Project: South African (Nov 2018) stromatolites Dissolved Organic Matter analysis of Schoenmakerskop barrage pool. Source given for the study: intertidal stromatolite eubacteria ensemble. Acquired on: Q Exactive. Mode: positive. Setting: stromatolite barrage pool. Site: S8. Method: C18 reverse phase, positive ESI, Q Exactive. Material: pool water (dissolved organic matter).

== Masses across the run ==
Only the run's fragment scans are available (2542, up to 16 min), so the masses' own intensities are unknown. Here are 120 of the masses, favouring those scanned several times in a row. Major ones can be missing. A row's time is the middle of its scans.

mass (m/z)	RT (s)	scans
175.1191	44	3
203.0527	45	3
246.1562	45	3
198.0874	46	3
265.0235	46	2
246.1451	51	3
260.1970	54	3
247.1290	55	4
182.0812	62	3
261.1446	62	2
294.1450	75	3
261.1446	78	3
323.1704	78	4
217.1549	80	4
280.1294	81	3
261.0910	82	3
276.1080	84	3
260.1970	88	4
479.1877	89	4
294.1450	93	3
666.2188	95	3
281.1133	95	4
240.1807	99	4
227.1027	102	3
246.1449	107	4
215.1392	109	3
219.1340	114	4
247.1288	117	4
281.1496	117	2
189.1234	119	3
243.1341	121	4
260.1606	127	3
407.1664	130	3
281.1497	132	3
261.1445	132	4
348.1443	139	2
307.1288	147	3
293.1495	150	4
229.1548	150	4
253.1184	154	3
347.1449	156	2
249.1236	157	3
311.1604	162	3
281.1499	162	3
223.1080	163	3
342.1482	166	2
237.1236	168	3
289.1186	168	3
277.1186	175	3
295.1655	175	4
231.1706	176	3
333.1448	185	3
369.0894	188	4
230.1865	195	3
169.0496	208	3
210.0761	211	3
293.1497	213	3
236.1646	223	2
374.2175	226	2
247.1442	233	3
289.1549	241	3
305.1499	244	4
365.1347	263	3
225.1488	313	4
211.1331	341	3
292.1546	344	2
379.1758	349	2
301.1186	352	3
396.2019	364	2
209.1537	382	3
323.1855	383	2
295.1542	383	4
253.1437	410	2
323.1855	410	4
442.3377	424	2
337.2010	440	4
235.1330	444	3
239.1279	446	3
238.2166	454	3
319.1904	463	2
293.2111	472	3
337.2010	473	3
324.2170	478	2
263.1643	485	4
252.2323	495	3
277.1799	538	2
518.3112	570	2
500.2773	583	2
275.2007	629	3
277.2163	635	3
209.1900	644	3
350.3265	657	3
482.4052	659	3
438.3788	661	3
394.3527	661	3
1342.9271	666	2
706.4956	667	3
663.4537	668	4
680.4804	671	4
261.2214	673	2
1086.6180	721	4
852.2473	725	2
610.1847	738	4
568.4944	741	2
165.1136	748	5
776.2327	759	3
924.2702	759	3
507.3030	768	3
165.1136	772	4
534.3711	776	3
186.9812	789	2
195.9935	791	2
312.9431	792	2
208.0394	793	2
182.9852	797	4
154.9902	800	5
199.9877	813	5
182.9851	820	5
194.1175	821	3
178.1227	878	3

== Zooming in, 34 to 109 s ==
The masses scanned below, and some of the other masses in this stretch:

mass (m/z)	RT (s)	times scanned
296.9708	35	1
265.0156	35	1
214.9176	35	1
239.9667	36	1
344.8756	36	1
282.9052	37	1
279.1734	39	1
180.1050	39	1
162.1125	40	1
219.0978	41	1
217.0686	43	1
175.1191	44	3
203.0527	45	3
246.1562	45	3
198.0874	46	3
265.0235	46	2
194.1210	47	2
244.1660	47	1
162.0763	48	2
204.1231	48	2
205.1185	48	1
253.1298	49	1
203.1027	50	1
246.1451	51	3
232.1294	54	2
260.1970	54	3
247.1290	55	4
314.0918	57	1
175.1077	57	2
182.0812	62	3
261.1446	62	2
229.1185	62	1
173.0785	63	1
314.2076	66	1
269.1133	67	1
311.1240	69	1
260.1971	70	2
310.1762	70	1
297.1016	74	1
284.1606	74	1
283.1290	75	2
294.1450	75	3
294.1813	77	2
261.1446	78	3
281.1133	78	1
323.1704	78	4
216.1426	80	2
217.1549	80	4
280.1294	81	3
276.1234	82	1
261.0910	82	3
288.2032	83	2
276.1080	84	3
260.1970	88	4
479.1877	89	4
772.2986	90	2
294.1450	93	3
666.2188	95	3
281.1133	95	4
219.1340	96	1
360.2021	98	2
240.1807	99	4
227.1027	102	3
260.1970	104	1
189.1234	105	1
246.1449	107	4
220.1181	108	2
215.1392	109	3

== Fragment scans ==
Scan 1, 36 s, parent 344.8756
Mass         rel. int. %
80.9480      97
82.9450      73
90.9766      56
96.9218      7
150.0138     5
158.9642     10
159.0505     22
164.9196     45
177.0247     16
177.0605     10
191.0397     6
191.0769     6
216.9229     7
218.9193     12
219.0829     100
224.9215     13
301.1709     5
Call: Reads as inorganic or metal-containing ion. Estimated probability 0.80.

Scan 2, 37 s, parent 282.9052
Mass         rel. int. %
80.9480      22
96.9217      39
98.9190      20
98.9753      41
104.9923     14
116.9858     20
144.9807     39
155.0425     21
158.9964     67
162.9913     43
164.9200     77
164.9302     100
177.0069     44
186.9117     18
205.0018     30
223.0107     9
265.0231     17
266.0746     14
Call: Reads as inorganic or metal-containing ion. This scan alone may not settle the call. Estimated probability 0.78.

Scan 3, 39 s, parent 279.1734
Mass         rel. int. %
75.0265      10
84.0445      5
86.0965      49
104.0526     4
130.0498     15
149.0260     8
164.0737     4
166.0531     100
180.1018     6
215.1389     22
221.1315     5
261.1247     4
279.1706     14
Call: Tentative composition C12H27N2O3S+. This scan alone may not settle the call. Estimated probability 0.75.
Assigned peaks:
- 75.0265 = C3H7S+
- 84.0445 = C4H6NO+
- 86.0965 = C5H12N+
- 104.0526 = C4H10NS+
- 130.0498 = C5H8NO3+
- 164.0737 = C6H14NO2S+
- 166.0531 = C5H12NO3S+
- 215.1389 = C10H19N2O3+
- 221.1315 = C9H21N2O2S+ (loss of C3H6O)
- 279.1706 = precursor

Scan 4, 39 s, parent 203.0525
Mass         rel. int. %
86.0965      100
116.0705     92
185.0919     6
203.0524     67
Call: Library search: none. No formula scored well.

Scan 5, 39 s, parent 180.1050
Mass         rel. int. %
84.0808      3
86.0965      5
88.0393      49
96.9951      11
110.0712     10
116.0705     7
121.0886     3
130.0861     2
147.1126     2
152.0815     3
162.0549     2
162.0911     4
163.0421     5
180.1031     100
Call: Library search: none. Formula candidates: C7H18NO2S+ 0.49. Fragments with one fitting formula: 86.0965 C5H12N+.

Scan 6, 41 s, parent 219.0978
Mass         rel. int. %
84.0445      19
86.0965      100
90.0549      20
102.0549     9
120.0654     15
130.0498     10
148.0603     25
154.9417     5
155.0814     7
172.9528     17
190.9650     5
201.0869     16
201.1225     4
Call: Likely formula C8H14N2O5 ([M+H]+, ion C8H15N2O5+). Estimated probability 1.00. Class: Carboxylic acids and derivatives.
Chance of each structure for C8H14N2O5 [M+H]+:
- Alanine glutamate, CC(N)C(=O)NC(CCC(=O)O)C(=O)O 49%
- r-glutamyl alanine, CC(NC(=O)C(N)CCC(=O)O)C(=O)O 6%
- something else 45%
Assigned peaks:
- 84.0445 = C4H6NO+
- 86.0965 = C5H12N+
- 90.0549 = C3H8NO2+
- 102.0549 = C4H8NO2+
- 120.0654 = C4H10NO3+ (loss of C4H5NO2)
- 130.0498 = C5H8NO3+ (loss of C3H7NO2)
- 148.0603 = C5H10NO4+ (loss of C3H5NO)
- 155.0814 = C7H11N2O2+ (loss of CH2O2 + H2O)
- 201.0869 = C8H13N2O4+ (loss of H2O)

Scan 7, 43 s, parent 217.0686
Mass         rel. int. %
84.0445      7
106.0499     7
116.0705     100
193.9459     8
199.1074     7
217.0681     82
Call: Tentative composition C7H14NaO6+. Another ion of the same compound would help confirm this.

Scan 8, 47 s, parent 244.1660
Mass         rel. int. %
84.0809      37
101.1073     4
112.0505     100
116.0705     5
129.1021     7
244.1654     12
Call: [M+H]+ of C11H21N3O3; a weak lead is Lysylproline, NCCCCC(N)C(=O)N1CCCC1C(=O)O or something close to it. Estimated probability 0.58. Class: Carboxylic acids and derivatives.
Chance of each structure for C11H21N3O3 [M+H]+:
- Lysylproline, NCCCCC(N)C(=O)N1CCCC1C(=O)O 23%
- something else 77%
Assigned peaks:
- 84.0809 = C5H10N+
- 101.1073 = C5H13N2+
- 112.0505 = C4H6N3O+
- 116.0705 = C5H10NO2+
- 129.1021 = C6H13N2O+
- 244.1654 = precursor

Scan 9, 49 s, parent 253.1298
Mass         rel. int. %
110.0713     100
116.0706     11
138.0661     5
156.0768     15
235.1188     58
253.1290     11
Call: [M+H]+ of C11H16N4O3; a weak lead is Histidylproline, NC(Cc1c[nH]cn1)C(=O)N1CCCC1C(=O)O or something close to it. Estimated probability 0.54. Class: Carboxylic acids and derivatives.
Assigned peaks:
- 110.0713 = C5H8N3+
- 116.0706 = C5H10NO2+
- 138.0661 = C6H8N3O+
- 156.0768 = C6H10N3O2+ (loss of C5H7NO)
- 235.1188 = C11H15N4O2+ (loss of H2O)
- 253.1290 = precursor

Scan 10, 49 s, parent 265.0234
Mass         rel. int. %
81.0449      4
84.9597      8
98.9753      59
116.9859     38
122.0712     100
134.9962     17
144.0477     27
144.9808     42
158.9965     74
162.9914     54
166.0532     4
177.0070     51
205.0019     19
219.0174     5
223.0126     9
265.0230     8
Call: Reads as calcium adduct ion (CaC7H13O8+). This scan alone may not settle the call. Estimated probability 0.90.

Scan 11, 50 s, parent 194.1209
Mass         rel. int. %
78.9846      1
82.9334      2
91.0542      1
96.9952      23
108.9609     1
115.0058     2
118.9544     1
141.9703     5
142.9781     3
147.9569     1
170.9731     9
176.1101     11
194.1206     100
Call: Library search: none. No formula scored well. Losses from the precursor: H2O to 176.1101.

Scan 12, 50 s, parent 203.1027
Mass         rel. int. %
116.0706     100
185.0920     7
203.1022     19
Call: [M+H]+ of C8H14N2O4; a weak lead is Ser-Pro, NC(CO)C(=O)N1CCCC1C(=O)O or something close to it. Estimated probability 0.56. Class: Carboxylic acids and derivatives.
Assigned peaks:
- 116.0706 = C5H10NO2+ (loss of C3H5NO2)
- 185.0920 = C8H13N2O3+ (loss of H2O)
- 203.1022 = precursor

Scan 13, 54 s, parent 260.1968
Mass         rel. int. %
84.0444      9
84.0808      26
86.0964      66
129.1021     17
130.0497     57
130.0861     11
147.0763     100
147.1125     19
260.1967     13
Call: Likely formula C12H25N3O3 ([M+H]+, ion C12H26N3O3+). Estimated probability 0.98. Class: Carboxylic acids and derivatives.
Chance of each structure for C12H25N3O3 [M+H]+:
- Lysyl-Isoleucine, CCC(C)C(NC(=O)C(N)CCCCN)C(=O)O 9%
- isoleucyl-lysine, CCC(C)C(N)C(=O)NC(CCCCN)C(=O)O 5%
- H-Lys-Leu-OH, CC(C)CC(NC(=O)C(N)CCCCN)C(=O)O 5%
- 6-amino-2-(2-aminohexanoylamino)hexanoic acid, CCCCC(N)C(=O)NC(CCCCN)C(=O)O 3%
- something else 78%
Assigned peaks:
- 84.0444 = C4H6NO+
- 84.0808 = C5H10N+
- 86.0964 = C5H12N+
- 129.1021 = C6H13N2O+
- 130.0497 = C5H8NO3+
- 130.0861 = C6H12NO2+
- 147.0763 = C5H11N2O3+
- 147.1125 = C6H15N2O2+
- 260.1967 = precursor

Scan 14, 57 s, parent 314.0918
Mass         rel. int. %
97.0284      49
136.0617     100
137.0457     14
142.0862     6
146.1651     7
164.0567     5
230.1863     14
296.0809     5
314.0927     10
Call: [M+H]+ of C11H15N5O4S; best candidate, uncertain: 5'-Deoxy-5'-(methylsulfinyl)adenosine, C[S+]([O-])CC1OC(n2cnc3c(N)ncnc32)C(O)C1O. Estimated probability 0.70. Class: 5'-deoxyribonucleosides.
Chance of each structure for C11H15N5O4S [M+H]+:
- 5'-Deoxy-5'-(methylsulfinyl)adenosine, C[S+]([O-])CC1OC(n2cnc3c(N)ncnc32)C(O)C1O 70%
- something else 30%
Assigned peaks:
- 97.0284 = C5H5O2+
- 136.0617 = C5H6N5+
- 137.0457 = C5H5N4O+
- 142.0862 = C7H12NO2+
- 164.0567 = C6H6N5O+
- 296.0809 = C11H14N5O3S+ (loss of H2O)
- 314.0927 = precursor

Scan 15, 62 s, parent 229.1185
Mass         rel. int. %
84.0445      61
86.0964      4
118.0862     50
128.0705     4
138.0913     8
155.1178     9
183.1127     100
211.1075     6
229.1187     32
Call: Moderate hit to Pyroglutamylvaline, C1CC(=O)NC1C(=O)NC(C(=O)O)C(C)C; C10H16N2O4 as [M+H]+. The formula is firmer than the structure. (Carboxylic acids and derivatives).
Assigned peaks:
- 84.0445 = C4H6NO+
- 86.0964 = C5H12N+
- 118.0862 = C5H12NO2+
- 138.0913 = C8H12NO+ (loss of C2H5NO3)
- 155.1178 = C8H15N2O+ (loss of C2H2O3)
- 183.1127 = C9H15N2O2+ (loss of CH2O2)
- 211.1075 = C10H15N2O3+ (loss of H2O)
- 229.1187 = precursor

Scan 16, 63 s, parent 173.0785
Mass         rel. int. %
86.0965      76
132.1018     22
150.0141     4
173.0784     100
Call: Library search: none. No formula scored well.

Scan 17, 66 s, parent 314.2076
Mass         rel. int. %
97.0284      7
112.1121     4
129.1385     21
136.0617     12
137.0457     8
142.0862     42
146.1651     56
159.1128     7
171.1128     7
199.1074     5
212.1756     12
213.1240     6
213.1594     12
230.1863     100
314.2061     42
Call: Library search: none. Formula candidates: C15H28N3O4+ 0.51. If right, neutral C15H27N3O4, [M+H]+. If C15H28N3O4+: assigned ions: 230.1863 C11H24N3O2+, 213.1594 C11H21N2O2+, 213.1240 C10H17N2O3+, 212.1756 C11H22N3O+, 199.1074 C9H15N2O3+, 171.1128 C8H15N2O2+, 159.1128 C7H15N2O2+, 146.1651 C7H20N3+, 142.0862 C7H12NO2+, 129.1385 C7H17N2+, 112.1121 C7H14N+, 97.0284 C5H5O2+.

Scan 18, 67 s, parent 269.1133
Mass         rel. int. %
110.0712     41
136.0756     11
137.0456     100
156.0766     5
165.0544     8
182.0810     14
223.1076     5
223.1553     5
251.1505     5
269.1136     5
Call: Tentative composition C12H17N2O5+.

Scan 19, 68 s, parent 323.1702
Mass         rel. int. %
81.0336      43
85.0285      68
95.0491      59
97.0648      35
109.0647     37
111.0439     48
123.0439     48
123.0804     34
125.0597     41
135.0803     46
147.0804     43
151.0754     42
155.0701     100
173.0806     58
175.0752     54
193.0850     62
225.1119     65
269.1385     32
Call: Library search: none. Formula candidates: C14H27O8+ 0.83. If right, neutral C14H26O8, [M+H]+. If C14H27O8+: fragments: 269.1385 C14H21O5+, 225.1119 C12H17O4+, 193.0850 C11H13O3+, 175.0752 C11H11O2+, 173.0806 C8H13O4+, 155.0701 C8H11O3+, 151.0754 C9H11O2+, 147.0804 C10H11O+, 135.0803 C9H11O+, 125.0597 C7H9O2+, 123.0804 C8H11O+, 123.0439 C7H7O2+, 111.0439 C6H7O2+, 109.0647 C7H9O+, 97.0648 C6H9O+, 95.0491 C6H7O+, 85.0285 C4H5O2+, 81.0336 C5H5O+. Losses from the precursor: 3 H2O to 269.1385.

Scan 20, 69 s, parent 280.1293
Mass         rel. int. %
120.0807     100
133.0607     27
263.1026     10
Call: Likely Phe-Asn, NC(=O)CC(NC(=O)C(N)Cc1ccccc1)C(=O)O or a close isomer (C13H17N3O4, [M+H]+). Estimated probability 0.71. Class: Carboxylic acids and derivatives.
Assigned peaks:
- 120.0807 = C8H10N+
- 133.0607 = C4H9N2O3+
- 263.1026 = C13H15N2O4+ (loss of NH3)

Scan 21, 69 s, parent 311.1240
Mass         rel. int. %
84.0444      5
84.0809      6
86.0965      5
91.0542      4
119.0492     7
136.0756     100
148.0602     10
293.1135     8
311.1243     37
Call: [M+H]+ of C14H18N2O6; a weak lead is tyrosylglutamic acid, NC(Cc1ccc(O)cc1)C(=O)NC(CCC(=O)O)C(=O)O or something close to it. Estimated probability 0.66. Class: Carboxylic acids and derivatives.
Assigned peaks:
- 84.0444 = C4H6NO+
- 84.0809 = C5H10N+
- 86.0965 = C5H12N+
- 91.0542 = C7H7+
- 119.0492 = C8H7O+
- 136.0756 = C8H10NO+
- 148.0602 = C5H10NO4+
- 293.1135 = C14H17N2O5+ (loss of H2O)
- 311.1243 = precursor

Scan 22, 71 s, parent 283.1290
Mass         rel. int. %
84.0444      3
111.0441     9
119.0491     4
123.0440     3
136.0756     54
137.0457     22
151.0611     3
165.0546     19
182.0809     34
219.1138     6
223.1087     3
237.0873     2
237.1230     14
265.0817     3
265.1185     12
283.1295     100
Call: [M+H]+ of C13H18N2O5; a weak lead is Thr-Tyr, CC(O)C(N)C(=O)NC(Cc1ccc(O)cc1)C(=O)O or something close to it. Estimated probability 0.51. Class: Carboxylic acids and derivatives.
Chance of each structure for C13H18N2O5 [M+H]+:
- Thr-Tyr, CC(O)C(N)C(=O)NC(Cc1ccc(O)cc1)C(=O)O 41%
- something else 59%
Assigned peaks:
- 84.0444 = C4H6NO+
- 111.0441 = C6H7O2+
- 119.0491 = C8H7O+
- 123.0440 = C7H7O2+
- 136.0756 = C8H10NO+
- 165.0546 = C9H9O3+
- 182.0809 = C9H12NO3+
- 237.0873 = C11H13N2O4+ (loss of C2H6O)
- 237.1230 = C12H17N2O3+ (loss of CH2O2)
- 265.1185 = C13H17N2O4+ (loss of H2O)
- 283.1295 = precursor

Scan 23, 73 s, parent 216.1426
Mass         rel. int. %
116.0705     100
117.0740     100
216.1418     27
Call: The ion is C10H19N2O3+. The selected precursor is its M+1 isotope peak.

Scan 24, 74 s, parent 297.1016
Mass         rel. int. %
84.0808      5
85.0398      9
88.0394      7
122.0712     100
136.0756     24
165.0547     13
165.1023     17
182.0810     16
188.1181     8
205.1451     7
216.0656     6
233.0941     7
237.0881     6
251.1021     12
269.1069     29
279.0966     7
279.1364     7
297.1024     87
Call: Tentative composition C12H17N4O3S+. Estimated probability 0.58.
Assigned peaks:
- 84.0808 = C5H10N+
- 85.0398 = C3H5N2O+
- 88.0394 = C3H6NO2+
- 122.0712 = C6H8N3+
- 136.0756 = C8H10NO+
- 165.0547 = C9H9O3+
- 165.1023 = C9H13N2O+
- 182.0810 = C9H12NO3+
- 188.1181 = C11H14N3+
- 205.1451 = C11H17N4+ (loss of CO3S)
- 269.1069 = C11H17N4O2S+ (loss of CO)
- 297.1024 = precursor

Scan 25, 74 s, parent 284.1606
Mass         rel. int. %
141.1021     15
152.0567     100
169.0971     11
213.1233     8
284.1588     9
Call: The ion is C13H22N3O4+.

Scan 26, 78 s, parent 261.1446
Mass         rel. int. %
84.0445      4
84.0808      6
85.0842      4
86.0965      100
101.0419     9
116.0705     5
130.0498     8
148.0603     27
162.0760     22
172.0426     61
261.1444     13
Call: Likely Leu-Glu, CC(C)CC(N)C(=O)NC(CCC(=O)O)C(=O)O or a close isomer (C11H20N2O5, [M+H]+). Estimated probability 0.80. Class: Carboxylic acids and derivatives.
Assigned peaks:
- 84.0445 = C4H6NO+
- 84.0808 = C5H10N+
- 86.0965 = C5H12N+
- 116.0705 = C5H10NO2+
- 130.0498 = C5H8NO3+
- 148.0603 = C5H10NO4+
- 162.0760 = C6H12NO4+ (loss of C5H9NO)
- 261.1444 = precursor

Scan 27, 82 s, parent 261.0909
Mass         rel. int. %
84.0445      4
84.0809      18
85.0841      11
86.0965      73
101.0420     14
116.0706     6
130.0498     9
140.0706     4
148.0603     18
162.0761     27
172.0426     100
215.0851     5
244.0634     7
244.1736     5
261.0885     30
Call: Likely formula C10H16N2O4S ([M+H]+, ion C10H17N2O4S+). Estimated probability 0.84. Class: Carboxylic acids and derivatives. This scan alone may not settle the call.
Assigned peaks:
- 84.0445 = C4H6NO+
- 84.0809 = C5H10N+
- 86.0965 = C5H12N+
- 101.0420 = C5H9S+
- 116.0706 = C5H10NO2+
- 130.0498 = C5H8NO3+
- 140.0706 = C7H10NO2+
- 148.0603 = C5H10NO4+
- 162.0761 = C6H12NO4+ (loss of C4H5NS)
- 172.0426 = C7H10NO2S+ (loss of C3H7NO2)
- 215.0851 = C9H15N2O2S+ (loss of CH2O2)
- 244.0634 = C10H14NO4S+ (loss of NH3)
- 261.0885 = precursor

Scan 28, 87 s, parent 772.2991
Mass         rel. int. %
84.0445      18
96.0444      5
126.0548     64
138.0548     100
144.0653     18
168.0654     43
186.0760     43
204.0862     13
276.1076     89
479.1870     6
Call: Likely formula C30H49N3O20 ([M+H]+, ion C30H50N3O20+). Estimated probability 0.85. Class: Organooxygen compounds.
Chance of each structure for C30H49N3O20 [M+H]+:
- CC(=O)NC1C(OC2C(CO)OC(O)C(NC(C)=O)C2OC(C)C(=O)O)OC(CO)C(OC2OC(CO)C(O)C(OC(C)C(=O)O)C2NC(C)=O)C1O 47%
- CC(=O)NC1C(OC2C(CO)OC(OC3C(CO)OC(O)C(NC(C)=O)C3OC(C)C(=O)O)C(NC(C)=O)C2OC(C)C(=O)O)OC(CO)C(O)C1O (in silico) 4%
- something else 49%
Assigned peaks:
- 84.0445 = C4H6NO+
- 96.0444 = C5H6NO+
- 126.0548 = C6H8NO2+
- 138.0548 = C7H8NO2+
- 144.0653 = C6H10NO3+
- 168.0654 = C8H10NO3+
- 186.0760 = C8H12NO4+
- 204.0862 = C8H14NO5+
- 276.1076 = C11H18NO7+
- 479.1870 = C19H31N2O12+

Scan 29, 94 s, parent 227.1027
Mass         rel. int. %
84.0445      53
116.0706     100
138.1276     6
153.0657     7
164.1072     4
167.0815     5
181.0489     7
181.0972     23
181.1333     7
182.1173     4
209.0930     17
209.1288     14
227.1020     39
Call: Likely formula C10H14N2O4 ([M+H]+, ion C10H15N2O4+). Estimated probability 0.83. Class: Carboxylic acids and derivatives.
Assigned peaks:
- 84.0445 = C4H6NO+
- 116.0706 = C5H10NO2+
- 153.0657 = C7H9N2O2+ (loss of C3H6O2)
- 167.0815 = C8H11N2O2+ (loss of C2H4O2)
- 181.0489 = C9H9O4+ (loss of CH6N2)
- 181.0972 = C9H13N2O2+ (loss of CH2O2)
- 209.0930 = C10H13N2O3+ (loss of H2O)
- 227.1020 = precursor

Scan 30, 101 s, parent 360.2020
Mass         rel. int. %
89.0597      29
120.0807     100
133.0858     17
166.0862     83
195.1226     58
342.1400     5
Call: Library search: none. Formula candidates: C17H30NO7+ 0.75. If C17H30NO7+: assigned product ions: 195.1226 C8H19O5+, 166.0862 C9H12NO2+, 89.0597 C4H9O2+.

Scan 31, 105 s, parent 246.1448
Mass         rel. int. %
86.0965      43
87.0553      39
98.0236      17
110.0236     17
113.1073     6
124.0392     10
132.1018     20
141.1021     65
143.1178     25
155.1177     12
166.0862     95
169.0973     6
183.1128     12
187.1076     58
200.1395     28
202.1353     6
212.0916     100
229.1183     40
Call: Likely formula C10H19N3O4 ([M+H]+, ion C10H20N3O4+). Estimated probability 0.98. Class: Carboxylic acids and derivatives.
Chance of each structure for C10H19N3O4 [M+H]+:
- Asparaginyl-Isoleucine, CCC(C)C(NC(=O)C(N)CC(N)=O)C(=O)O 18%
- Asn-Leu, CC(C)CC(NC(=O)C(N)CC(N)=O)C(=O)O 4%
- something else 78%
Assigned peaks:
- 86.0965 = C5H12N+
- 87.0553 = C3H7N2O+
- 98.0236 = C4H4NO2+
- 110.0236 = C5H4NO2+
- 113.1073 = C6H13N2+
- 124.0392 = C6H6NO2+
- 132.1018 = C6H14NO2+
- 141.1021 = C7H13N2O+
- 143.1178 = C7H15N2O+
- 155.1177 = C8H15N2O+ (loss of C2H5NO3)
- 166.0862 = C9H12NO2+
- 169.0973 = C8H13N2O2+ (loss of C2H7NO2)
- 183.1128 = C9H15N2O2+ (loss of CH5NO2)
- 187.1076 = C8H15N2O3+ (loss of C2H5NO)
- 200.1395 = C9H18N3O2+ (loss of CH2O2)
- 229.1183 = C10H17N2O4+ (loss of NH3)

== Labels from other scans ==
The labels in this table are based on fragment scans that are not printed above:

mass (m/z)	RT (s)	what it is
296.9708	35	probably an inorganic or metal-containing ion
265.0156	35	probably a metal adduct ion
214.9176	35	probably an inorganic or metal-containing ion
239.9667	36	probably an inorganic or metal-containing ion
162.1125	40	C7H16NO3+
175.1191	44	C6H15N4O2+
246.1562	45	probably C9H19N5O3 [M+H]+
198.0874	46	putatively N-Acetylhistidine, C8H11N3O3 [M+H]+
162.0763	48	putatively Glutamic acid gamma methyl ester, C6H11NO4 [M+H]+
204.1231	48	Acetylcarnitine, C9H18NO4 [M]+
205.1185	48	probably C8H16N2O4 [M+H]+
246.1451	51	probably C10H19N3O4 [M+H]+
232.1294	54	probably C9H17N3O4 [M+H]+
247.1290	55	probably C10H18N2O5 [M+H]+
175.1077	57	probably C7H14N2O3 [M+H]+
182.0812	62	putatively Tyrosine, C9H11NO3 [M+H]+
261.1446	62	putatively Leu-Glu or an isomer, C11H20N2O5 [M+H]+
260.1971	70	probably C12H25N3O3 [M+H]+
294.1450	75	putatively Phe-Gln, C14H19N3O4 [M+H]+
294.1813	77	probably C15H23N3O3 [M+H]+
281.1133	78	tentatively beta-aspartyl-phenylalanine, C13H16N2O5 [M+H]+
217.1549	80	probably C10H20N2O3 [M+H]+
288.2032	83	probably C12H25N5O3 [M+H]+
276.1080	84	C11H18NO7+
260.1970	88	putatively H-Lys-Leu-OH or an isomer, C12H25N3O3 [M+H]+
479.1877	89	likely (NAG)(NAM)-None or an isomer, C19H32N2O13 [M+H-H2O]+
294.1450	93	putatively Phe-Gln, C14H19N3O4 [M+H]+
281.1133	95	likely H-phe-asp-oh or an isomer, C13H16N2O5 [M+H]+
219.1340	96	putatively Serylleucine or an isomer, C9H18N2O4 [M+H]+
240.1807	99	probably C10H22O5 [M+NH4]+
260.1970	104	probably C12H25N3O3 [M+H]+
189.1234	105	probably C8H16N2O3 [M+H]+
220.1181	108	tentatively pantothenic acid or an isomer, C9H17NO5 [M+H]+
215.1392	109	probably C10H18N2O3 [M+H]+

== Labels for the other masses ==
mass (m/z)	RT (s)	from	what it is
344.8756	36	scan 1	probably an inorganic or metal-containing ion
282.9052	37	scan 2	probably an inorganic or metal-containing ion
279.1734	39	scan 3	tentatively C12H27N2O3S+
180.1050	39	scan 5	unassigned
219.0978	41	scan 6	probably C8H14N2O5 [M+H]+
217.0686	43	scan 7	tentatively C7H14NaO6+
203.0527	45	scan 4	unassigned
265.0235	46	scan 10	probably a calcium adduct ion
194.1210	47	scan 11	unassigned
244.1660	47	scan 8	tentatively Lysylproline or an isomer, C11H21N3O3 [M+H]+
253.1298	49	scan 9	tentatively Histidylproline or an isomer, C11H16N4O3 [M+H]+
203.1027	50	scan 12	tentatively Ser-Pro or an isomer, C8H14N2O4 [M+H]+
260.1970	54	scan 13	probably C12H25N3O3 [M+H]+
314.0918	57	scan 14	tentatively 5'-Deoxy-5'-(methylsulfinyl)adenosine, C11H15N5O4S [M+H]+
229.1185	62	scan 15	tentatively Pyroglutamylvaline or an isomer, C10H16N2O4 [M+H]+
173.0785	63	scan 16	unassigned
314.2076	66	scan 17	unassigned
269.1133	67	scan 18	tentatively C12H17N2O5+
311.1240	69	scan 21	tentatively tyrosylglutamic acid or an isomer, C14H18N2O6 [M+H]+
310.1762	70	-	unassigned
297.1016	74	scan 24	tentatively C12H17N4O3S+
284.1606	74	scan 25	probably C13H22N3O4+
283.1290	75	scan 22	tentatively Thr-Tyr or an isomer, C13H18N2O5 [M+H]+
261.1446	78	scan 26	likely Leu-Glu or an isomer, C11H20N2O5 [M+H]+
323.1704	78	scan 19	unassigned
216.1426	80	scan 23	perhaps an isotope peak of C10H19N2O3+
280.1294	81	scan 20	likely Phe-Asn or an isomer, C13H17N3O4 [M+H]+
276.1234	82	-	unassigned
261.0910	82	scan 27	probably C10H16N2O4S [M+H]+
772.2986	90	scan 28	probably C30H49N3O20 [M+H]+
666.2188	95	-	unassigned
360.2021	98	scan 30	unassigned
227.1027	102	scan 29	probably C10H14N2O4 [M+H]+
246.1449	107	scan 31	probably C10H19N3O4 [M+H]+